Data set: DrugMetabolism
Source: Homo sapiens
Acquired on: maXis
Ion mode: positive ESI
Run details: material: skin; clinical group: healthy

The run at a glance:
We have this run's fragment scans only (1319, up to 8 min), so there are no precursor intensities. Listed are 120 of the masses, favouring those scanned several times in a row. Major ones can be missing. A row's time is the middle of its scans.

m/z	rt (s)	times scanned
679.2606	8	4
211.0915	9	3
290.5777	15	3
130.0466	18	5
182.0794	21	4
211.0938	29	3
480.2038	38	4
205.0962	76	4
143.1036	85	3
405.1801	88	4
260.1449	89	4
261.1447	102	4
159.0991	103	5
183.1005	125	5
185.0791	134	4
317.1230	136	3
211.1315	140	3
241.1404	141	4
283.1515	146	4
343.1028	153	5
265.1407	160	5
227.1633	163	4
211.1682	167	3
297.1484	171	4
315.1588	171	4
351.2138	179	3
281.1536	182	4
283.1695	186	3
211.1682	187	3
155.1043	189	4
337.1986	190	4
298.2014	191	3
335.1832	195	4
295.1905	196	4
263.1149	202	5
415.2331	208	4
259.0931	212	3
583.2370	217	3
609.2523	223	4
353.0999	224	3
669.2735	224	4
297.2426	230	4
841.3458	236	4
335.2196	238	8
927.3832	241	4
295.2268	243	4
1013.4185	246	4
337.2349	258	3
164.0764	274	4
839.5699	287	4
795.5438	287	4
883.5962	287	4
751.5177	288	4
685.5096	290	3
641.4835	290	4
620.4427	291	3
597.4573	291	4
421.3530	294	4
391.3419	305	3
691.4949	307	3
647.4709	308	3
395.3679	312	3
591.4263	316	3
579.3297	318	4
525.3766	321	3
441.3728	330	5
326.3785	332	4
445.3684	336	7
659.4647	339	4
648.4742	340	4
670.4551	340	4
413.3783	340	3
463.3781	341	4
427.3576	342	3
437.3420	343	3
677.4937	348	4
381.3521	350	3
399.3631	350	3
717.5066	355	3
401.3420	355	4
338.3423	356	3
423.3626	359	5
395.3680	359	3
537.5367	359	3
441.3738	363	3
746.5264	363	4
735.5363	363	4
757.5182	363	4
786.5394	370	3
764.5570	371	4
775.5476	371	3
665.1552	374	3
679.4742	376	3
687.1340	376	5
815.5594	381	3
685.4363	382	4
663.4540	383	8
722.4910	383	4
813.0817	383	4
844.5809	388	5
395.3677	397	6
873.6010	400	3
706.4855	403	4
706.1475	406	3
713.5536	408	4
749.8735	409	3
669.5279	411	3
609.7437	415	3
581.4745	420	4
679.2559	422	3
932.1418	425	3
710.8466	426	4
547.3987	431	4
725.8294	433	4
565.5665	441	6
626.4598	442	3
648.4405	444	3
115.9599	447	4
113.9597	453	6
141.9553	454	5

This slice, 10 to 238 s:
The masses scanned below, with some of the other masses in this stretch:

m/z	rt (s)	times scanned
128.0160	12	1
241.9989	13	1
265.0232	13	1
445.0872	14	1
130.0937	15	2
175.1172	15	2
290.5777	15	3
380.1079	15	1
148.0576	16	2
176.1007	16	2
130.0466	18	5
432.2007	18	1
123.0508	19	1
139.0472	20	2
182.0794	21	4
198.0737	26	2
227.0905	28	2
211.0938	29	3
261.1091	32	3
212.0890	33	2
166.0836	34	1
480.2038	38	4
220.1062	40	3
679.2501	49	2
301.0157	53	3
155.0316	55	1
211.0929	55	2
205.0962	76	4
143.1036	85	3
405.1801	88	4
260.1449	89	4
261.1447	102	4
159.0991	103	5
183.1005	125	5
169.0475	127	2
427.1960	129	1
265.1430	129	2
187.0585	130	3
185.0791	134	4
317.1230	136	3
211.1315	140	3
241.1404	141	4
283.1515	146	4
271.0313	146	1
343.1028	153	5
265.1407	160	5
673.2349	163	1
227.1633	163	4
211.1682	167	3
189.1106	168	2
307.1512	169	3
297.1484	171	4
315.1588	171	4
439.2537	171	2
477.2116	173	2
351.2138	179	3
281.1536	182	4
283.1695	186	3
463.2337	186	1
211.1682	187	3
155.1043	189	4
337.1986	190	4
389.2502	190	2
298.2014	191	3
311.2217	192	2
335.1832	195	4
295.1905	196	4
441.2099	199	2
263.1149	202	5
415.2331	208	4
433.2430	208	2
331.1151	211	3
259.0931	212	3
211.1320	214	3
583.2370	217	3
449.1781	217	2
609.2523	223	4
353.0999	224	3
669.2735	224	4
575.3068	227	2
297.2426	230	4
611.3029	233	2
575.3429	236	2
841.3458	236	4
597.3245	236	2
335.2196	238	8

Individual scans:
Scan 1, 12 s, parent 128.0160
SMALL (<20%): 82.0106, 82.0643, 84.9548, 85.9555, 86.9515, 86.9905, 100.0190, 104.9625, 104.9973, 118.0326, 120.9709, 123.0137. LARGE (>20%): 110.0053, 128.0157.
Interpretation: Ion formula C5H6NOS+; adduct and structure open. Confidence 0.98. Likely class: Pyridines and derivatives.
Peak assignments: 128.0157 = precursor; 110.0053 = C5H4NS+ (loss of H2O); 86.9905 = C3H3OS+ (loss of C2H3N)

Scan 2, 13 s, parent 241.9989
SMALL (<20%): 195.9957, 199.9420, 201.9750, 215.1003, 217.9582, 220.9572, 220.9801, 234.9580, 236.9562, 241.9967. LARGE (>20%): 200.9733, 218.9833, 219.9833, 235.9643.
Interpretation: Likely inorganic or metal-containing ion. Confidence 0.80.

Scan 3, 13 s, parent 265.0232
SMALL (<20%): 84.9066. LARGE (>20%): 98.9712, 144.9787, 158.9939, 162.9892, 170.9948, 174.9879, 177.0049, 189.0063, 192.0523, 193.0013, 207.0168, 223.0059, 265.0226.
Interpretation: Unknown.

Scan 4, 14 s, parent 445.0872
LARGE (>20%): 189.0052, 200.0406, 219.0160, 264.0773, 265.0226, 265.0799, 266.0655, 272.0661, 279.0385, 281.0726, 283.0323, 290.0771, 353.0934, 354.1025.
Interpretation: Likely metal adduct ion. This scan alone may not settle the call. Confidence 0.84.

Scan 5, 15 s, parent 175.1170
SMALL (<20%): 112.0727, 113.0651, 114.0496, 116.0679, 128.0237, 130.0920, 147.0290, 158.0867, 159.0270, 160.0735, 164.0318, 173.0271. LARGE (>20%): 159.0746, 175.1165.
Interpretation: Ion formula C6H15N4O2+; adduct and structure open.

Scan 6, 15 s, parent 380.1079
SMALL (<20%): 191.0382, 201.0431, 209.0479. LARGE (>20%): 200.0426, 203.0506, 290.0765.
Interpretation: Formula candidates: C17H22N3O3S2+, score 0.12. Mass differences fit C6H12O6 to 200.0426.

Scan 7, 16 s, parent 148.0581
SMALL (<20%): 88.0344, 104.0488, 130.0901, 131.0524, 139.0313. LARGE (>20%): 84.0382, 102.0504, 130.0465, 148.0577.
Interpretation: Ion formula probably C3H11NNaO4+. Another ion of the same compound would help confirm this.

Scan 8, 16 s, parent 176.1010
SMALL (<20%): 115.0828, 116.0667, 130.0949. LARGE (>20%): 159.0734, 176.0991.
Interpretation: Ion formula probably C6H14N3O3+. This scan alone may not settle the call.

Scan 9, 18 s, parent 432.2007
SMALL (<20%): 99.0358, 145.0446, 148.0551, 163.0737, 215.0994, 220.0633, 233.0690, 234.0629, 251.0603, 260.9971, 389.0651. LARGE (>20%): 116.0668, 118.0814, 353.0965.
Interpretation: Ion formula probably C23H30NO7+. This scan alone may not settle the call. Much of the strong signal is not assigned to this ion.

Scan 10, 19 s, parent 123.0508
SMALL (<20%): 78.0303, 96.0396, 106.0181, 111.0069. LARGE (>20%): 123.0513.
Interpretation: Ion formula probably CH7N4O3+. This scan alone may not settle the call. Confidence 0.83.
Ranked candidates for CH3N3O3 [M+NH4]+: Nitrourea, NC(=O)N[N+](=O)[O-] 13%; not listed 87%

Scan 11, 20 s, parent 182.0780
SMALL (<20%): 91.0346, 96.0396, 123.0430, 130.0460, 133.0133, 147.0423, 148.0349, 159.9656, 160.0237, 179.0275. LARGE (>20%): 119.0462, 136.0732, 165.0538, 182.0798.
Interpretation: Ion formula probably C7H13NNaO3+. This scan alone may not settle the call.

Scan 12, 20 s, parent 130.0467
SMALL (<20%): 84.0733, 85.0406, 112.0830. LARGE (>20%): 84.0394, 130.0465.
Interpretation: Ion formula C3H9NNaO3+; adduct and structure open. This scan alone may not settle the call.

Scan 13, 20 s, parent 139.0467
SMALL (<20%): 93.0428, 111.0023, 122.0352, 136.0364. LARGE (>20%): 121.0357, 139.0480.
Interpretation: Ion formula probably C4H8N2NaO2+. Confidence 0.60.
Peak assignments: 139.0480 = precursor; 121.0357 = C4H6N2NaO+ (loss of H2O); 93.0428 = C3H6N2Na+ (loss of CH2O2)

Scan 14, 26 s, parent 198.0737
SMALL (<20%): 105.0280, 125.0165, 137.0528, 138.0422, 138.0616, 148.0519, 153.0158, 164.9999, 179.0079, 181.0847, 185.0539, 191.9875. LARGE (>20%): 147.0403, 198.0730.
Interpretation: Ion formula probably C7H13NNaO4+. This scan alone may not settle the call.

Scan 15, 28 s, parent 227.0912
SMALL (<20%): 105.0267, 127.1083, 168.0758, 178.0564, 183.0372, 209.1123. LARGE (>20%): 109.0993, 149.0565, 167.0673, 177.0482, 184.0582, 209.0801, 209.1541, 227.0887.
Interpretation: Ion formula probably C11H15O5+. Much of the strong signal is not assigned to this ion.

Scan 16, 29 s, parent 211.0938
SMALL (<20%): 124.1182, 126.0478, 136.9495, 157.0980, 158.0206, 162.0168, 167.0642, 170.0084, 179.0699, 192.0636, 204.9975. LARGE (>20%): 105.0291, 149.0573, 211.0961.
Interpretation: Ion formula C11H15O4+; adduct and structure open. This scan alone may not settle the call. Much of the strong signal is not assigned to this ion.

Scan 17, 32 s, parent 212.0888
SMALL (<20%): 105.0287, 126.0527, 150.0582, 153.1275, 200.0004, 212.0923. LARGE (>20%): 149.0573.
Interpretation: C10H14NO4+; most likely C10H10O4 as [M+NH4]+. No structure assigned. Confidence 0.76.
Ranked candidates for C10H10O4 [M+NH4]+: 2-formyloxyethyl benzoate, O=COCCOC(=O)c1ccccc1 (in silico) 19%; not listed 81%
Peak assignments: 212.0923 = precursor; 149.0573 = C9H9O2+ (loss of CH5NO2)

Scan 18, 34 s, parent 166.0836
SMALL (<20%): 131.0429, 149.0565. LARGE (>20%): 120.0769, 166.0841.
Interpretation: Ion formula probably C7H13NNaO2+. Another ion of the same compound would help confirm this. Confidence 0.63.
Peak assignments: 166.0841 = precursor; 149.0565 = C7H10NaO2+ (loss of NH3); 120.0769 = C6H11NNa+ (loss of CH2O2)

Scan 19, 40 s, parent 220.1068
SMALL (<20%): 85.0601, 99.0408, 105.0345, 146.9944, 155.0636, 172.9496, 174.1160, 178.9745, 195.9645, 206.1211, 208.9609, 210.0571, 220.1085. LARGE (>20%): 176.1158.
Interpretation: Formula candidates: C11H14N3O2+, score 0.68. If right, neutral C11H13N3O2, [M+H]+. Under C11H14N3O2+: fragments: 176.1158 C10H14N3+, 105.0345 C7H5O+. Mass differences fit CO2 to 176.1158.

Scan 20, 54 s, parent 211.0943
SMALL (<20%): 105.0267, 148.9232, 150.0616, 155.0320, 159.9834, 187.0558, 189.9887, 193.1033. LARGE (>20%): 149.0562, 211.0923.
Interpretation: Ion formula probably C9H16NaO4+. This scan alone may not settle the call. Confidence 0.80.
Peak assignments: 211.0923 = precursor; 155.0320 = C5H8NaO4+ (loss of C4H8); 149.0562 = C7H10NaO2+ (loss of C2H6O2)

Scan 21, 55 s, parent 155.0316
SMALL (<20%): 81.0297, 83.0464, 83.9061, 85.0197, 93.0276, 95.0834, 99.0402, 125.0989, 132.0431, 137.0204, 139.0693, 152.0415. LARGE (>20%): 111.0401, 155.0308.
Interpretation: Ion formula probably C5H8NaO4+.

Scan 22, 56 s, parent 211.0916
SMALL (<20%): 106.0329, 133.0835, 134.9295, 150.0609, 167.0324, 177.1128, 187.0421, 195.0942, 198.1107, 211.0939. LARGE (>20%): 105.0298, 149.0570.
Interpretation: Ion formula probably C9H16NaO4+. This scan alone may not settle the call. Confidence 0.73.
Peak assignments: 211.0939 = precursor; 167.0324 = C6H8NaO4+ (loss of C3H8); 149.0570 = C7H10NaO2+ (loss of C2H6O2); 105.0298 = C5H6NaO+

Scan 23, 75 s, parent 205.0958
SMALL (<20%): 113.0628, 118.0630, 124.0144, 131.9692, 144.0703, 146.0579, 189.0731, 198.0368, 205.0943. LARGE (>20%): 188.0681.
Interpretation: [M+H]+ of C11H12N2O2, probably Tryptophan, NC(Cc1c[nH]c2ccccc12)C(=O)O. Confidence 0.88. Likely class: Indoles and derivatives.
Ranked candidates for C11H12N2O2 [M+H]+: Tryptophan, NC(Cc1c[nH]c2ccccc12)C(=O)O 88%; not listed 12%
Peak assignments: 205.0943 = precursor; 188.0681 = C11H10NO2+ (loss of NH3); 146.0579 = C9H8NO+ (loss of C2H5NO); 118.0630 = C8H8N+ (piece *c1c[nH]c2ccccc12)

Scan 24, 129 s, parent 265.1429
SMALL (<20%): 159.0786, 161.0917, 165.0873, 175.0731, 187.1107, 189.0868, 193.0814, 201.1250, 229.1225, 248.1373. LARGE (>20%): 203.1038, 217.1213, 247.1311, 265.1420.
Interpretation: Ion formula C15H21O4+; adduct and structure open. Confidence 1.00.
Peak assignments: 265.1420 = precursor; 247.1311 = C15H19O3+ (loss of H2O); 229.1225 = C15H17O2+ (loss of 2 H2O); 217.1213 = C14H17O2+ (loss of CH4O2); 203.1038 = C13H15O2+ (loss of C2H6O2); 201.1250 = C14H17O+ (loss of CH2O2 + H2O); 187.1107 = C13H15O+ (loss of C2H6O3); 175.0731 = C11H11O2+ (loss of C4H10O2); 159.0786 = C11H11O+

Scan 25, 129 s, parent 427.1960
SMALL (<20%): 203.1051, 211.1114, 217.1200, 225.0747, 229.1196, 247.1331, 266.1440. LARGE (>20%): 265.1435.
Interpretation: C21H31O9+; most likely C21H30O9 as [M+H]+. No structure assigned. Confidence 0.93.
Peak assignments: 265.1435 = C15H21O4+; 247.1331 = C15H19O3+; 229.1196 = C15H17O2+; 225.0747 = C11H13O5+; 217.1200 = C14H17O2+; 211.1114 = C15H15O+; 203.1051 = C13H15O2+

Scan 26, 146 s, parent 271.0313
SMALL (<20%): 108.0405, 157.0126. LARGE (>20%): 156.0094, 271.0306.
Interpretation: Neutral formula C9H10N4O2S2 ([M+H]+); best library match sulfamethizole, SMILES Cc1nnc(NS(=O)(=O)c2ccc(N)cc2)s1.

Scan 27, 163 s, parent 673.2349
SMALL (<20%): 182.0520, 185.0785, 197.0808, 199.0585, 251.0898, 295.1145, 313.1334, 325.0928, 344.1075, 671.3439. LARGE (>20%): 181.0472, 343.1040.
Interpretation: C30H41O17+; most likely C30H40O17 as [M+H]+. No structure assigned. Confidence 0.97. Likely class: Tannins.
Peak assignments: 343.1040 = C15H19O9+; 325.0928 = C15H17O8+; 295.1145 = C15H19O6+; 251.0898 = C13H15O5+; 199.0585 = C9H11O5+; 197.0808 = C10H13O4+; 185.0785 = C9H13O4+; 181.0472 = C9H9O4+

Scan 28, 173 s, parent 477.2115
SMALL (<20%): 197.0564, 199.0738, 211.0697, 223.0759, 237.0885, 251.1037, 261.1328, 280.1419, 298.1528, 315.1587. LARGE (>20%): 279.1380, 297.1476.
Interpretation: C25H33O9+; most likely C25H32O9 as [M+H]+. No structure assigned. Confidence 0.96.
Peak assignments: 315.1587 = C19H23O4+; 297.1476 = C19H21O3+; 279.1380 = C19H19O2+; 261.1328 = C12H21O6+; 251.1037 = C17H15O2+; 237.0885 = C16H13O2+; 223.0759 = C15H11O2+; 199.0738 = C13H11O2+

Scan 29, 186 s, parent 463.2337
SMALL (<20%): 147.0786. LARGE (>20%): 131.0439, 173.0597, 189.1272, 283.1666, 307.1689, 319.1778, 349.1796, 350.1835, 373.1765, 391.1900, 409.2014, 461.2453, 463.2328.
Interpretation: C25H35O8+; most likely C25H34O8 as [M+H]+. No structure assigned. Confidence 0.93.
Ranked candidates for C25H34O8 [M+H]+: OCC1OC(OC(CCCCc2ccc(O)cc2)CCc2ccc(O)cc2)C(O)C(O)C1O 10%; not listed 90%
Peak assignments: 463.2328 = precursor; 409.2014 = C25H29O5+ (loss of 3 H2O); 391.1900 = C25H27O4+; 373.1765 = C25H25O3+; 349.1796 = C23H25O3+; 283.1666 = C19H23O2+; 189.1272 = C13H17O+; 173.0597 = C11H9O2+; 147.0786 = C10H11O+

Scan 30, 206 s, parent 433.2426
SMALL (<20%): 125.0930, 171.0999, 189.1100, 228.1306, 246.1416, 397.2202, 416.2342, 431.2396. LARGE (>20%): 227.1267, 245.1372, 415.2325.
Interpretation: Ion formula probably C21H37O9+.
Peak assignments: 415.2325 = C21H35O8+ (loss of H2O); 397.2202 = C21H33O7+ (loss of 2 H2O); 245.1372 = C12H21O5+; 227.1267 = C12H19O4+; 189.1100 = C9H17O4+; 171.0999 = C9H15O3+

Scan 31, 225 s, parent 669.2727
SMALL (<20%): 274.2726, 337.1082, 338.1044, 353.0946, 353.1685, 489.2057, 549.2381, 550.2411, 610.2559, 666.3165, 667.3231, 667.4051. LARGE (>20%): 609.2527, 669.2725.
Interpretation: Formula C36H39F3N2O7 ([M+H]+), rings plus double bonds: 17. No structure assigned.
Peak assignments: 669.2725 = precursor; 609.2527 = C34H36F3N2O5+ (loss of C2H4O2)

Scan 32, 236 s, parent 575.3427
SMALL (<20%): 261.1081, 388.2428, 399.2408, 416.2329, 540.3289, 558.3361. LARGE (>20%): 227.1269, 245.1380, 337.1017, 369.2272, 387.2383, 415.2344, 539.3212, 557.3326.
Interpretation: C29H51O11+; most likely C29H50O11 as [M+H]+. No structure assigned. Confidence 0.93. Likely class: Glycerolipids.
Peak assignments: 557.3326 = C29H49O10+ (loss of H2O); 539.3212 = C29H47O9+ (loss of 2 H2O); 415.2344 = C21H35O8+; 387.2383 = C20H35O7+; 369.2272 = C20H33O6+; 245.1380 = C12H21O5+; 227.1269 = C12H19O4+

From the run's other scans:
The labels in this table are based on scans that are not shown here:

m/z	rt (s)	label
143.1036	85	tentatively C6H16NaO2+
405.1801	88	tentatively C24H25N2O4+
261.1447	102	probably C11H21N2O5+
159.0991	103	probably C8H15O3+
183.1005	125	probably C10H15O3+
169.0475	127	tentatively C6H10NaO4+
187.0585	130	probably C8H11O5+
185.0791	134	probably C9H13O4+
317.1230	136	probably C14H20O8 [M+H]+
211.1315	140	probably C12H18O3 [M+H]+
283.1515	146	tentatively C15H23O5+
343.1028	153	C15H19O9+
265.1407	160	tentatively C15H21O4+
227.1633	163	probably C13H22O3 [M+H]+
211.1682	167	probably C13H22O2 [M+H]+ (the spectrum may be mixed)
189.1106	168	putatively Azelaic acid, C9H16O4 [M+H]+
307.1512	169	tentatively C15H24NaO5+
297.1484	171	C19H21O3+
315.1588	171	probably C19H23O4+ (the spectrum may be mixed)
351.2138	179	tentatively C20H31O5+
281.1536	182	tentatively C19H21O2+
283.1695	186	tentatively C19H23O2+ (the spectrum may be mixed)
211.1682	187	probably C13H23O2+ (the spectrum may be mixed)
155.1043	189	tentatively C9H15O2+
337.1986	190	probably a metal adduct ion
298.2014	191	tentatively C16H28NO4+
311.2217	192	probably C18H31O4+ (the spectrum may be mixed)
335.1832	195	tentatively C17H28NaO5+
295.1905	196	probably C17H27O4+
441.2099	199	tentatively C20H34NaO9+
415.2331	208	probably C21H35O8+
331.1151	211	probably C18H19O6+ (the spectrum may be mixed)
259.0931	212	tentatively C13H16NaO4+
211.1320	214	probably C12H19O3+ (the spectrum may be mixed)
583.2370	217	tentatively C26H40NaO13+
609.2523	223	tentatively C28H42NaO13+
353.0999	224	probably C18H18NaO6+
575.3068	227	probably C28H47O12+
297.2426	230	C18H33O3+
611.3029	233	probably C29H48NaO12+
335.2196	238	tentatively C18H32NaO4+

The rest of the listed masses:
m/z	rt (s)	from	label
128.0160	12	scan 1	C5H6NOS+
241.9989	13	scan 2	probably an inorganic or metal-containing ion
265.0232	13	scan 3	unassigned
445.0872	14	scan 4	probably a metal adduct ion
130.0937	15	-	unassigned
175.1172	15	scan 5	probably C6H15N4O2+
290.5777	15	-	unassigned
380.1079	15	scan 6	unassigned
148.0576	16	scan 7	tentatively C3H11NNaO4+
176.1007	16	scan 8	tentatively C6H14N3O3+
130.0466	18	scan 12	probably C3H9NNaO3+
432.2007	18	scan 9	tentatively C23H30NO7+ (the spectrum may be mixed)
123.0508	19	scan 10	tentatively CH7N4O3+
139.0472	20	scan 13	tentatively C4H8N2NaO2+
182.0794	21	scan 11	tentatively C7H13NNaO3+
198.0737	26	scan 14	tentatively C7H13NNaO4+
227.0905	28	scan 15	tentatively C11H15O5+ (the spectrum may be mixed)
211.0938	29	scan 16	probably C11H15O4+ (the spectrum may be mixed)
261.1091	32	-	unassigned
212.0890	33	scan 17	probably C10H10O4 [M+NH4]+
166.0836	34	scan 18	tentatively C7H13NNaO2+
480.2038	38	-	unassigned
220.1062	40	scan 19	unassigned
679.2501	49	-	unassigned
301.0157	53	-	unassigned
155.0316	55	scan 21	tentatively C5H8NaO4+
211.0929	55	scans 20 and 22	tentatively C9H16NaO4+
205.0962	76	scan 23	likely Tryptophan, C11H12N2O2 [M+H]+
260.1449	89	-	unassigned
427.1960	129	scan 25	probably C21H30O9 [M+H]+
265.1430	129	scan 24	C15H21O4+
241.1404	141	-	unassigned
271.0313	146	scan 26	putatively sulfamethizole, C9H10N4O2S2 [M+H]+, often an added standard
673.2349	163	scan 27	probably C30H40O17 [M+H]+
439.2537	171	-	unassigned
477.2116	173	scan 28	probably C25H32O9 [M+H]+
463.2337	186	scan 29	probably C25H34O8 [M+H]+
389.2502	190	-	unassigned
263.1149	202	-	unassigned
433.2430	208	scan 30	tentatively C21H37O9+
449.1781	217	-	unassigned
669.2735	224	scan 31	probably C36H39F3N2O7 [M+H]+
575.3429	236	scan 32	probably C29H50O11 [M+H]+
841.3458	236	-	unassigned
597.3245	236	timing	probably [M+Na]+ of the molecule that gives 575.3429 (C29H50O11)

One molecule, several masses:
- At 236 s, 2 masses probably come from one molecule, C29H50O11: 575.3429 [M+H]+ and 597.3245 [M+Na]+.